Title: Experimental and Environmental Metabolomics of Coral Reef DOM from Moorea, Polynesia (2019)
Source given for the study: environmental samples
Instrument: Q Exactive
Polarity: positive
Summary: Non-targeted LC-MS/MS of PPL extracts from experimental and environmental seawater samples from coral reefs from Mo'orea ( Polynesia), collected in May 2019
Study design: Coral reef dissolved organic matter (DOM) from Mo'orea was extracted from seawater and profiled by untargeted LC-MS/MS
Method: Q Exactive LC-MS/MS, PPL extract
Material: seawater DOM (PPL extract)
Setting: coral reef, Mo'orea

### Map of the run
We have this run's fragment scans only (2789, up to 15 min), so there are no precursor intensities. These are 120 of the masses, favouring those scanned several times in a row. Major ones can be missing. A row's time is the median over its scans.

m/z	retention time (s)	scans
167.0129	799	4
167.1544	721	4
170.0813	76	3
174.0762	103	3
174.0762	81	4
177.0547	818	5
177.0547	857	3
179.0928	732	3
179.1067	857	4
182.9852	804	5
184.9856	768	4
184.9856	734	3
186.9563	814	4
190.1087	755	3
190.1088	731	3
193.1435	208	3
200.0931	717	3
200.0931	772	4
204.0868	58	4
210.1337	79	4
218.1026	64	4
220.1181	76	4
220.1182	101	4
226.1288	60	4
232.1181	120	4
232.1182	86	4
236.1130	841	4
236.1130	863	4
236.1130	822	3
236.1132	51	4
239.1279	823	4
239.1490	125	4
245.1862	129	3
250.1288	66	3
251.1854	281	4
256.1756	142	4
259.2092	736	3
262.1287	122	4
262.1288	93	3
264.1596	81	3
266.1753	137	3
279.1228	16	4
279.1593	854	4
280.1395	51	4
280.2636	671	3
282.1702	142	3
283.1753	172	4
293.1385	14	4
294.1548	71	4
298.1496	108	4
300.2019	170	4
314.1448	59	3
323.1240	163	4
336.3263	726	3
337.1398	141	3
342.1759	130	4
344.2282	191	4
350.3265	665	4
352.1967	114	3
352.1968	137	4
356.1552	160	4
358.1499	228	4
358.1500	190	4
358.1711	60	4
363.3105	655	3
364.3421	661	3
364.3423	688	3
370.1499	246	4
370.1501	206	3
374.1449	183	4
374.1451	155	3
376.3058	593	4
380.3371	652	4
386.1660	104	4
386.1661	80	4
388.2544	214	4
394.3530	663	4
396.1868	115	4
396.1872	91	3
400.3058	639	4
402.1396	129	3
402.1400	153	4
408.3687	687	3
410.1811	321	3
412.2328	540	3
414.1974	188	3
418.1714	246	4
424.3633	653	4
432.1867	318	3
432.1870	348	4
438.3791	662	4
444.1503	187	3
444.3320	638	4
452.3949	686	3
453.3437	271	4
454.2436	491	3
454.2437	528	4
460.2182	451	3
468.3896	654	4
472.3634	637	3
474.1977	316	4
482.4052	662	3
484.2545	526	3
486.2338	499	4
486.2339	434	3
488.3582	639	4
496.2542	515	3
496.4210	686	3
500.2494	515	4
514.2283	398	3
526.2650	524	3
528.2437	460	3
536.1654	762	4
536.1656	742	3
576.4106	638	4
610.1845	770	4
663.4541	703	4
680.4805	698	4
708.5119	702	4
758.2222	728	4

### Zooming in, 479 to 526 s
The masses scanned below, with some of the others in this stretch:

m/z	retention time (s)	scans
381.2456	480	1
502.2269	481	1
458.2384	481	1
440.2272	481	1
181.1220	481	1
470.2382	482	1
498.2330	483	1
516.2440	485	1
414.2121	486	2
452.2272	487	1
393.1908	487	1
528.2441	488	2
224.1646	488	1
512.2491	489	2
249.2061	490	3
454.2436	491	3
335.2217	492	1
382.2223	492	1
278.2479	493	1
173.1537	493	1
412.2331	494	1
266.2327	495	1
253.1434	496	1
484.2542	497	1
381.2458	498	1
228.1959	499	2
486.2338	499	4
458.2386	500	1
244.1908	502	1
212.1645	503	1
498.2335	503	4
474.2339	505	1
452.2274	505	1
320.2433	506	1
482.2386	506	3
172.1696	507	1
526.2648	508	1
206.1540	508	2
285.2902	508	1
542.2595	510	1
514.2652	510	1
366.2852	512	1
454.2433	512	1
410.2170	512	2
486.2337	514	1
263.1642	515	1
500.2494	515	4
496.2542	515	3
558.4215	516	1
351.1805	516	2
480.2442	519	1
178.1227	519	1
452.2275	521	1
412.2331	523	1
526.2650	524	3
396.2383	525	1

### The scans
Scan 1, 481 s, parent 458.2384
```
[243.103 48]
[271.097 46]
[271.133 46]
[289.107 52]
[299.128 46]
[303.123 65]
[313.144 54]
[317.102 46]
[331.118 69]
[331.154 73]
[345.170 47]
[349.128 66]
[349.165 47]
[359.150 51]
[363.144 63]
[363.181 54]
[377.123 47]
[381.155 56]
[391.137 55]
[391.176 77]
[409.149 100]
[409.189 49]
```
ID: Ion formula C22H36NO9+; adduct and structure open. Some main peaks are unassigned, so the spectrum may be mixed.

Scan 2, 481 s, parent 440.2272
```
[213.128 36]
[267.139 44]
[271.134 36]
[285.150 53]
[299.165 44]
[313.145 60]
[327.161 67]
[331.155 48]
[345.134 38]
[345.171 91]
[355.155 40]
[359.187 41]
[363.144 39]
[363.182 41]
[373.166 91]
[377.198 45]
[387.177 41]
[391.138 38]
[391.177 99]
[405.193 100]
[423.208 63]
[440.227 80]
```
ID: Likely formula C22H30O8 ([M+NH4]+, ion C22H34NO8+).

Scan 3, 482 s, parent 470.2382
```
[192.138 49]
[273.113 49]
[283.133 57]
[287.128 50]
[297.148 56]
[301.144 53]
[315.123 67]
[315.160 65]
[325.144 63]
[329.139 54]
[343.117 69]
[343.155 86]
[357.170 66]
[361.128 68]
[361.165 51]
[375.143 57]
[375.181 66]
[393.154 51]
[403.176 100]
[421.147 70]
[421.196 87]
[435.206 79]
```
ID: Ion formula C23H36NO9+; adduct and structure open.

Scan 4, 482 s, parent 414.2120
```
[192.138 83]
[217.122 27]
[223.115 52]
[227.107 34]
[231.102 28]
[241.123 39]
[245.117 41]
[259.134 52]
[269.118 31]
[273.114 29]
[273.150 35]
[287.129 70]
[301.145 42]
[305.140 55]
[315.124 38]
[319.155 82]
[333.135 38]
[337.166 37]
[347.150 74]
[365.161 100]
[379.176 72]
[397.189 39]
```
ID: Ion formula C20H32NO8+; adduct and structure open. (p = 1.00).
Peaks: m/z 379.176 C20H27O7+ | m/z 347.150 C19H23O6+ | m/z 337.166 C18H25O6+ | m/z 333.135 C18H21O6+ | m/z 315.124 C18H19O5+ | m/z 305.140 C17H21O5+ | m/z 301.145 C18H21O4+ | m/z 287.129 C17H19O4+ | m/z 273.150 C17H21O3+ | m/z 269.118 C17H17O3+ | m/z 227.107 C15H15O2+ | m/z 217.122 C14H17O2+ | m/z 192.138 C12H18NO+

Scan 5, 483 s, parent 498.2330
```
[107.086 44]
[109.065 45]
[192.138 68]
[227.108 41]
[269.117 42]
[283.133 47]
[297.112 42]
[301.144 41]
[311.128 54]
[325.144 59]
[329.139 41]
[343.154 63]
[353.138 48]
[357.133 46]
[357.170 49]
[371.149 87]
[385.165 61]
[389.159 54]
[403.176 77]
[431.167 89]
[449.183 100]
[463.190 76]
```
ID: Best ion formula, uncertain: C24H36NO10+. (p = 0.89).
Peaks: m/z 403.176 C22H27O7+ | m/z 389.159 C21H25O7+ | m/z 385.165 C22H25O6+ | m/z 371.149 C21H23O6+ | m/z 357.170 C21H25O5+ | m/z 353.138 C21H21O5+ | m/z 301.144 C18H21O4+ | m/z 269.117 C17H17O3+ | m/z 227.108 C15H15O2+ | m/z 192.138 C12H18NO+ | m/z 109.065 C7H9O+ | m/z 107.086 C8H11+

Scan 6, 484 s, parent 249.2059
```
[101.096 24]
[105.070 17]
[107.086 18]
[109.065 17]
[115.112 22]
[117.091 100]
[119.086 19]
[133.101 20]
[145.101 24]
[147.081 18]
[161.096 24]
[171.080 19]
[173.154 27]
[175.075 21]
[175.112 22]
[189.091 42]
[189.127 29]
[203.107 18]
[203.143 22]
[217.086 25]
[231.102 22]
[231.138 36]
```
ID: Best ion formula, uncertain: C13H29O4+. A better scan would help confirm this. Some main peaks are unassigned, so the spectrum may be mixed.

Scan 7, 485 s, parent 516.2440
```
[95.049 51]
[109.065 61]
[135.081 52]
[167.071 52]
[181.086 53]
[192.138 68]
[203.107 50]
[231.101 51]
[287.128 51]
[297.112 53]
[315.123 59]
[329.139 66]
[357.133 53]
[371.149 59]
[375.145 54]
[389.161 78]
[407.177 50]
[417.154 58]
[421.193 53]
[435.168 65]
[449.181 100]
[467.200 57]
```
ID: Ion formula C24H38NO11+; adduct and structure open. Another ion of the same compound would help confirm this. (p = 0.94).
Peaks: m/z 449.181 C23H29O9+ | m/z 421.193 C18H31NO10+• | m/z 417.154 C22H25O8+ | m/z 371.149 C21H23O6+ | m/z 231.101 C14H15O3+ | m/z 203.107 C13H15O2+ | m/z 192.138 C12H18NO+ | m/z 181.086 C10H13O3+ | m/z 167.071 C9H11O3+ | m/z 135.081 C9H11O+ | m/z 109.065 C7H9O+ | m/z 95.049 C6H7O+

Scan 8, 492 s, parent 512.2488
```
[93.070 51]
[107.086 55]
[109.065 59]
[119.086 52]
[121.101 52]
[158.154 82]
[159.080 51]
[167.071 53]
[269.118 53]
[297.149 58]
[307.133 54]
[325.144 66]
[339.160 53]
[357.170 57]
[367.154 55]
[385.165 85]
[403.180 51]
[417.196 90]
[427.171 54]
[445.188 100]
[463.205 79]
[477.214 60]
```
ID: Ion formula C25H38NO10+; adduct and structure open. (p = 1.00).
Peaks: m/z 477.214 C25H33O9+ | m/z 385.165 C22H25O6+ | m/z 367.154 C22H23O5+ | m/z 269.118 C17H17O3+ | m/z 167.071 C9H11O3+ | m/z 159.080 C11H11O+ | m/z 158.154 C9H20NO+ | m/z 121.101 C9H13+ | m/z 119.086 C9H11+ | m/z 109.065 C7H9O+ | m/z 107.086 C8H11+ | m/z 93.070 C7H9+

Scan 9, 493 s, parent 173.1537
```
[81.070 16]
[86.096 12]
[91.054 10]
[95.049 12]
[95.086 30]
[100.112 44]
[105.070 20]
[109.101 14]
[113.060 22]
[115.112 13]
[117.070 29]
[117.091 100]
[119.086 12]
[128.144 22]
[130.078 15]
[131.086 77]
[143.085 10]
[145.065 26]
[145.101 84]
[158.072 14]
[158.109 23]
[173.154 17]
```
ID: Mass differences fit C4H8 to 117.091. By mass alone: 128.144 C8H18N+, 117.091 C6H13O2+, 115.112 C7H15O+, 100.112 C6H14N+.

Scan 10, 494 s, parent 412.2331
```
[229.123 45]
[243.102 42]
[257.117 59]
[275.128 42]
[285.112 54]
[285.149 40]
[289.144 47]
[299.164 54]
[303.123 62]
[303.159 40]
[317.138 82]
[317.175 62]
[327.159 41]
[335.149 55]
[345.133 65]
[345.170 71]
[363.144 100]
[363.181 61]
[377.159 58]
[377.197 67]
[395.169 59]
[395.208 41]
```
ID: Likely formula C21H30O7 ([M+NH4]+, ion C21H34NO7+). (p = 0.98).
Peaks: m/z 377.197 C21H29O6+ | m/z 363.181 C20H27O6+ | m/z 345.170 C20H25O5+ | m/z 335.149 C18H23O6+ | m/z 327.159 C20H23O4+ | m/z 317.175 C19H25O4+ | m/z 317.138 C18H21O5+ | m/z 303.159 C18H23O4+ | m/z 299.164 C19H23O3+ | m/z 285.149 C18H21O3+

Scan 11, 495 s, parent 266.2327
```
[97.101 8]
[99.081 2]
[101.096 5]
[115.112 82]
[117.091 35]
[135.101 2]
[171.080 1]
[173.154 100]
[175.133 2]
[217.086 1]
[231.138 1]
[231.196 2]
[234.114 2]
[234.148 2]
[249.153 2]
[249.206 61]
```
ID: [M+NH4]+ of C13H28O4, probably Tri(propylene glycol) butyl ether, CCCCOCC(C)OCC(C)OCC(C)O. (p = 0.71). Likely class: Organooxygen compounds.
Peaks: m/z 249.206 C13H29O4+ | m/z 173.154 C10H21O2+ from *C(C)COC(C)COCCCC | m/z 117.091 C6H13O2+ from *CC(C)OCC(C)O | m/z 115.112 C7H15O+ from *C(C)COCCCC | m/z 101.096 C6H13O+ | m/z 97.101 C7H13+
Ranked candidates for C13H28O4 [M+NH4]+: Tri(propylene glycol) butyl ether, CCCCOCC(C)OCC(C)OCC(C)O, p=0.71 | 3-[3-(3-butoxypropoxy)propoxy]propan-1-ol, CCCCOCCCOCCCOCCCO, p=0.08 | other, p=0.21

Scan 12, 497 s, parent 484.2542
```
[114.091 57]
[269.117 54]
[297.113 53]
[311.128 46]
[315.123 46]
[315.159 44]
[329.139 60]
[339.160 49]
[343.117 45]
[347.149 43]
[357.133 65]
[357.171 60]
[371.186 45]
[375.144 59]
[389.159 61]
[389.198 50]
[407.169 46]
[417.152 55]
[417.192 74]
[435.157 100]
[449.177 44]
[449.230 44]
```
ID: Best ion formula, uncertain: C24H38NO9+. Some main peaks are unassigned, so the spectrum may be mixed.

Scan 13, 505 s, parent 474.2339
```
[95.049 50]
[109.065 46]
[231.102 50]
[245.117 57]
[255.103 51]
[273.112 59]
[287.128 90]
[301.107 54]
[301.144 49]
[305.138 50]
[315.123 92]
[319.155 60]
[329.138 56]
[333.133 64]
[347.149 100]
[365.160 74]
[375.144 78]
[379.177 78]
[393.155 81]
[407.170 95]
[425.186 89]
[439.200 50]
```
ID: Likely formula C22H32O10 ([M+NH4]+, ion C22H36NO10+). (p = 0.95).
Peaks: m/z 407.170 C21H27O8+ | m/z 393.155 C20H25O8+ | m/z 375.144 C20H23O7+ | m/z 365.160 C19H25O7+ | m/z 347.149 C19H23O6+ | m/z 329.138 C19H21O5+ | m/z 255.103 C16H15O3+ | m/z 245.117 C15H17O3+ | m/z 231.102 C14H15O3+ | m/z 109.065 C7H9O+ | m/z 95.049 C6H7O+

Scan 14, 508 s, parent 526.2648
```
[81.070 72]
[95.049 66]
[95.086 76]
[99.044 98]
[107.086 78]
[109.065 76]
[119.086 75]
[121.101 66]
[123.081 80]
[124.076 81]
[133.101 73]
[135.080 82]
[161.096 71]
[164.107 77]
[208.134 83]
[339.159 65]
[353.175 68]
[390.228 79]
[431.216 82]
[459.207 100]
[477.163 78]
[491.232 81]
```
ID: Best ion formula, uncertain: C26H40NO10+. (p = 0.57).
Peaks: m/z 431.216 C20H33NO9+• | m/z 390.228 C22H32NO5+ | m/z 208.134 C12H18NO2+ | m/z 164.107 C10H14NO+ | m/z 161.096 C11H13O+ | m/z 135.080 C9H11O+ | m/z 133.101 C10H13+ | m/z 123.081 C8H11O+ | m/z 121.101 C9H13+ | m/z 119.086 C9H11+ | m/z 109.065 C7H9O+ | m/z 107.086 C8H11+ | m/z 99.044 C5H7O2+ | m/z 95.086 C7H11+ | m/z 95.049 C6H7O+ | m/z 81.070 C6H9+

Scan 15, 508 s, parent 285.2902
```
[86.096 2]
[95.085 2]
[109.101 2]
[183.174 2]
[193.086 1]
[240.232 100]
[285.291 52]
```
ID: Likely N-[3-(Dimethylamino)propyl]dodecanamide, CCCCCCCCCCCC(=O)NCCCN(C)C or a close isomer (C17H36N2O, [M+H]+). (p = 0.89). Likely class: Fatty Acyls.
Peaks: m/z 285.291 C17H37N2O+ precursor | m/z 240.232 C15H30NO+

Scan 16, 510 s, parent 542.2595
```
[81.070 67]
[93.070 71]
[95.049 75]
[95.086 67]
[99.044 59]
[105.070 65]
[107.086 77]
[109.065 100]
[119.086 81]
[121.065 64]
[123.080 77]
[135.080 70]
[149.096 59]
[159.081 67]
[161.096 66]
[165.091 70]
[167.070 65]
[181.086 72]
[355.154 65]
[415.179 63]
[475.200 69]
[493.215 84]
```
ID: Best ion formula, uncertain: C26H40NO11+. (p = 0.66).
Peaks: m/z 181.086 C10H13O3+ | m/z 167.070 C9H11O3+ | m/z 165.091 C10H13O2+ | m/z 161.096 C11H13O+ | m/z 159.081 C11H11O+ | m/z 149.096 C10H13O+ | m/z 135.080 C9H11O+ | m/z 123.080 C8H11O+ | m/z 121.065 C8H9O+ | m/z 119.086 C9H11+ | m/z 109.065 C7H9O+ | m/z 107.086 C8H11+ | m/z 105.070 C8H9+ | m/z 99.044 C5H7O2+ | m/z 95.086 C7H11+ | m/z 95.049 C6H7O+ | m/z 93.070 C7H9+ | m/z 81.070 C6H9+

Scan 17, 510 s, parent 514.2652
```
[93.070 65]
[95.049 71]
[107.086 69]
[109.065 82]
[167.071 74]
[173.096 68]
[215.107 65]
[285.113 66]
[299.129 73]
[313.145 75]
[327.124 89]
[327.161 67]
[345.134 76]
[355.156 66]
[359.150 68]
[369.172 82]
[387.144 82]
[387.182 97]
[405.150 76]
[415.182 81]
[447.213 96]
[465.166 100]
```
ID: Ion formula C25H40NO10+; adduct and structure open. A better scan would help confirm this.

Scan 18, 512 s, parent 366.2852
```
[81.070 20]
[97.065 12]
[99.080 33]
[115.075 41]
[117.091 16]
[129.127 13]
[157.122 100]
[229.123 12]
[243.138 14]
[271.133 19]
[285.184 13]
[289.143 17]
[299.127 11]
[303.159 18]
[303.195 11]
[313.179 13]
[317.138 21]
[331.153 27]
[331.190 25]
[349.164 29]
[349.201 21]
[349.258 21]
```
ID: Likely formula C18H36O6 ([M+NH4]+, ion C18H40NO6+). (p = 0.80).
Peaks: m/z 349.258 C18H37O6+ | m/z 157.122 C9H17O2+ | m/z 129.127 C8H17O+ | m/z 117.091 C6H13O2+ | m/z 115.075 C6H11O2+ | m/z 99.080 C6H11O+ | m/z 97.065 C6H9O+ | m/z 81.070 C6H9+

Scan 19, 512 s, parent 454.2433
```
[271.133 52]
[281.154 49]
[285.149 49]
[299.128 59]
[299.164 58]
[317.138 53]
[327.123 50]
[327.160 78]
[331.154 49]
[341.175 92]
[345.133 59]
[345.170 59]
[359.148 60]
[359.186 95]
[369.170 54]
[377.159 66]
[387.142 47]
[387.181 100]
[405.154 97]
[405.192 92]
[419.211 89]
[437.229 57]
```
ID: Likely formula C23H32O8 ([M+NH4]+, ion C23H36NO8+).

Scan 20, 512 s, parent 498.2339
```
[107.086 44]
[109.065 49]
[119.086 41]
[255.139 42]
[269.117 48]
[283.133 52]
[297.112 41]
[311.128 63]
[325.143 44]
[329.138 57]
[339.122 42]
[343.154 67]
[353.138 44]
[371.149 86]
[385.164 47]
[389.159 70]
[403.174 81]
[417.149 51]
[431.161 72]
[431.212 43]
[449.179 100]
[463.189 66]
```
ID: Likely formula C24H32O10 ([M+NH4]+, ion C24H36NO10+). (p = 0.96).
Peaks: m/z 389.159 C21H25O7+ | m/z 385.164 C22H25O6+ | m/z 371.149 C21H23O6+ | m/z 353.138 C21H21O5+ | m/z 269.117 C17H17O3+ | m/z 119.086 C9H11+ | m/z 109.065 C7H9O+ | m/z 107.086 C8H11+

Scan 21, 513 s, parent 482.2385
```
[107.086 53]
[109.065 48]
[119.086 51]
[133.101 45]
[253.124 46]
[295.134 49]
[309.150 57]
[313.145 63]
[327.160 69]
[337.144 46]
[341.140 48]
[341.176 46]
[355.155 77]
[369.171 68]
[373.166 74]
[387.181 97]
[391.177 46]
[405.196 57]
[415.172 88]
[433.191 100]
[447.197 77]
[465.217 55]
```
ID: Ion formula C24H36NO9+; adduct and structure open. (p = 1.00).
Peaks: m/z 391.177 C24H25NO4+• | m/z 387.181 C22H27O6+ | m/z 369.171 C22H25O5+ | m/z 355.155 C21H23O5+ | m/z 337.144 C21H21O4+ | m/z 133.101 C10H13+ | m/z 119.086 C9H11+ | m/z 109.065 C7H9O+ | m/z 107.086 C8H11+

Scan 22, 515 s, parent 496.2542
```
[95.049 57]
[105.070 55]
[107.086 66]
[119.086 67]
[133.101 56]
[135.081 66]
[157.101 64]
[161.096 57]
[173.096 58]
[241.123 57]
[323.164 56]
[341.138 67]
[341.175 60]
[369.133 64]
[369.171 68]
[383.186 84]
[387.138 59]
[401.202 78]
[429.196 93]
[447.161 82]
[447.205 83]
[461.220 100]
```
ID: Best ion formula, uncertain: C25H38NO9+. (p = 0.81).
Peaks: m/z 383.186 C23H27O5+ | m/z 369.171 C22H25O5+ | m/z 241.123 C16H17O2+ | m/z 173.096 C12H13O+ | m/z 161.096 C11H13O+ | m/z 157.101 C12H13+ | m/z 135.081 C9H11O+ | m/z 133.101 C10H13+ | m/z 119.086 C9H11+ | m/z 107.086 C8H11+ | m/z 105.070 C8H9+ | m/z 95.049 C6H7O+

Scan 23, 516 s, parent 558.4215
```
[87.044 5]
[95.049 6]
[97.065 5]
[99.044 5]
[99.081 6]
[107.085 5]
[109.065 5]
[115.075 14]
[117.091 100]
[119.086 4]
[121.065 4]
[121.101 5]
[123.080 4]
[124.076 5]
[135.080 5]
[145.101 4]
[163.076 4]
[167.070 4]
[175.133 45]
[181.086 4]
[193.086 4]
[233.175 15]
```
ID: Tentatively PPG (9), CC(O)COC(C)COC(C)COC(C)COC(C)COC(C)COC(C)COC(C)COC(C)CO (C27H56O10, [M+NH4]+). (p = 0.62). Likely class: Organooxygen compounds.
Peaks: m/z 233.175 C12H25O4+ | m/z 181.086 C10H13O3+ | m/z 175.133 C9H19O3+ | m/z 167.070 C9H11O3+ | m/z 163.076 C10H11O2+ | m/z 135.080 C9H11O+ | m/z 121.101 C9H13+ | m/z 119.086 C9H11+ | m/z 117.091 C6H13O2+ | m/z 115.075 C6H11O2+ | m/z 109.065 C7H9O+ | m/z 107.085 C8H11+ | m/z 99.081 C6H11O+ | m/z 99.044 C5H7O2+ | m/z 97.065 C6H9O+ | m/z 95.049 C6H7O+ | m/z 87.044 C4H7O2+
Ranked candidates for C27H56O10 [M+NH4]+: PPG (9), CC(O)COC(C)COC(C)COC(C)COC(C)COC(C)COC(C)COC(C)COC(C)CO, p=0.62 | other, p=0.38

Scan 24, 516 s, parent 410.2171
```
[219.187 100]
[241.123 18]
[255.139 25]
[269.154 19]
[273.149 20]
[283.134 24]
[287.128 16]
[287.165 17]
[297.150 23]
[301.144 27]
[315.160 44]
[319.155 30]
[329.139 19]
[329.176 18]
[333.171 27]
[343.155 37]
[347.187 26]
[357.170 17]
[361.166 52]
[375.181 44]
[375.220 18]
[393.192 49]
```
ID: Likely formula C21H28O7 ([M+NH4]+, ion C21H32NO7+). (p = 0.95).
Peaks: m/z 375.181 C21H27O6+ | m/z 357.170 C21H25O5+ | m/z 347.187 C20H27O5+ | m/z 343.155 C20H23O5+ | m/z 333.171 C19H25O5+ | m/z 329.176 C20H25O4+ | m/z 329.139 C19H21O5+ | m/z 319.155 C18H23O5+ | m/z 315.160 C19H23O4+ | m/z 301.144 C18H21O4+ | m/z 297.150 C19H21O3+ | m/z 287.165 C18H23O3+ | m/z 283.134 C18H19O3+ | m/z 273.149 C17H21O3+ | m/z 269.154 C18H21O2+

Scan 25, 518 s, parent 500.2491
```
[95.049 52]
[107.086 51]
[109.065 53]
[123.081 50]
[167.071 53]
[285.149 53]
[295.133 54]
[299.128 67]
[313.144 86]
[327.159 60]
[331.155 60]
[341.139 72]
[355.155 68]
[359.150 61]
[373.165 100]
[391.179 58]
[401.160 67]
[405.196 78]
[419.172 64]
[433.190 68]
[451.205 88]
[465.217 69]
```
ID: Ion formula C24H38NO10+; adduct and structure open. A better scan would help confirm this.

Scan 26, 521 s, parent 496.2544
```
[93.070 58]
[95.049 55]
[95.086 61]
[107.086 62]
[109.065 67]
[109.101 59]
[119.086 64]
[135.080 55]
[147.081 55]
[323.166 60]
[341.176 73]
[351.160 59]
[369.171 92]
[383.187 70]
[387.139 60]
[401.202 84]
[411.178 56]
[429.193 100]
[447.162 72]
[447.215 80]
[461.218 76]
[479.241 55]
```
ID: Likely formula C25H34O9 ([M+NH4]+, ion C25H38NO9+). (p = 0.95).
Peaks: m/z 461.218 C25H33O8+ | m/z 351.160 C22H23O4+ | m/z 147.081 C10H11O+ | m/z 135.080 C9H11O+ | m/z 119.086 C9H11+ | m/z 109.101 C8H13+ | m/z 109.065 C7H9O+ | m/z 107.086 C8H11+ | m/z 95.086 C7H11+ | m/z 95.049 C6H7O+ | m/z 93.070 C7H9+

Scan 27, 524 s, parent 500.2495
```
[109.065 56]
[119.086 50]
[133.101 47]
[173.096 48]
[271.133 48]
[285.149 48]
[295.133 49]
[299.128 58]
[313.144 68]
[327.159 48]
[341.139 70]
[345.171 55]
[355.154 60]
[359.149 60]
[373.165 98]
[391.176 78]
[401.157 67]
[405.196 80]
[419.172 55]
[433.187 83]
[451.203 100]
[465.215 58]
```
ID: Best ion formula, uncertain: C24H38NO10+. (p = 0.65).
Peaks: m/z 433.187 C23H29O8+ | m/z 419.172 C22H27O8+ | m/z 391.176 C21H27O7+ | m/z 373.165 C21H25O6+ | m/z 355.154 C21H23O5+ | m/z 271.133 C17H19O3+ | m/z 173.096 C12H13O+ | m/z 133.101 C10H13+ | m/z 119.086 C9H11+ | m/z 109.065 C7H9O+

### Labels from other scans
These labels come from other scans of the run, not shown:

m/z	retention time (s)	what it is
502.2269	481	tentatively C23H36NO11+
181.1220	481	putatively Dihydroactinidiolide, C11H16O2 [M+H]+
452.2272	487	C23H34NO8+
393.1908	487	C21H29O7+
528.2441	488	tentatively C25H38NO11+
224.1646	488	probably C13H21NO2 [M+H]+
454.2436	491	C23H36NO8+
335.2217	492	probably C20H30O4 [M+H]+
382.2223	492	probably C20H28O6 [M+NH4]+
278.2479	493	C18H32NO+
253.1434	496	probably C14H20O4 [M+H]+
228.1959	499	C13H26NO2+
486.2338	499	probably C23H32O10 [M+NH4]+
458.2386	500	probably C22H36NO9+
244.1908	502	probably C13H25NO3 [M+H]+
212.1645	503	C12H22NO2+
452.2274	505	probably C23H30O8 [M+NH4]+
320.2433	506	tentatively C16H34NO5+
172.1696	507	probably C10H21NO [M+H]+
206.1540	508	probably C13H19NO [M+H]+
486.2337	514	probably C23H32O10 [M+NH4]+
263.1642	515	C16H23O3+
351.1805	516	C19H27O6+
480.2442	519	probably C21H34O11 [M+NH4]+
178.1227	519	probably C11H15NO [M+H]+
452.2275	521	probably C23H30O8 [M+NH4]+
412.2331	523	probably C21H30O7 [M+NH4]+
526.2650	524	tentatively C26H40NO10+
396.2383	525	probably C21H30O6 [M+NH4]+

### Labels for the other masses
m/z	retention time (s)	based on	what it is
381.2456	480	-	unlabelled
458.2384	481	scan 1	probably C22H36NO9+ (the spectrum may be mixed)
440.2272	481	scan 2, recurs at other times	probably C22H30O8 [M+NH4]+ (perhaps background, or a peak's tail)
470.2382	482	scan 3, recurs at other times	probably C23H36NO9+ (perhaps background, or a peak's tail)
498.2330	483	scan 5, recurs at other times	tentatively C24H36NO10+ (perhaps background, or a peak's tail)
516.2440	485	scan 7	probably C24H38NO11+
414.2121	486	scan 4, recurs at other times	C20H32NO8+ (perhaps background, or a peak's tail)
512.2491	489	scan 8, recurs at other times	C25H38NO10+ (perhaps background, or a peak's tail)
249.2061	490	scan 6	tentatively C13H29O4+ (the spectrum may be mixed)
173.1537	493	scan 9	unlabelled
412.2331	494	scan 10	probably C21H30O7 [M+NH4]+
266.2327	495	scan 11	likely Tri(propylene glycol) butyl ether, C13H28O4 [M+NH4]+, usually a lab contaminant
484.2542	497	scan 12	tentatively C24H38NO9+ (the spectrum may be mixed)
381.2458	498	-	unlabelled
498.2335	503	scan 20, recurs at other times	probably C24H32O10 [M+NH4]+ (perhaps background, or a peak's tail)
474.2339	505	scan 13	probably C22H32O10 [M+NH4]+
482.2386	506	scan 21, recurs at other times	C24H36NO9+ (perhaps background, or a peak's tail)
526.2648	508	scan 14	tentatively C26H40NO10+
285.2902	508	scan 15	likely N-[3-(Dimethylamino)propyl]dodecanamide or an isomer, C17H36N2O [M+H]+, usually a lab contaminant
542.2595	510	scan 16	tentatively C26H40NO11+
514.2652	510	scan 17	probably C25H40NO10+
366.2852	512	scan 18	probably C18H36O6 [M+NH4]+
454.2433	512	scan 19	probably C23H32O8 [M+NH4]+
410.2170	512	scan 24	probably C21H28O7 [M+NH4]+
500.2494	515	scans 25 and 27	probably C24H38NO10+
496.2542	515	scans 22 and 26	probably C25H34O9 [M+NH4]+
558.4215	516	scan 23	tentatively PPG (9), C27H56O10 [M+NH4]+, usually a lab contaminant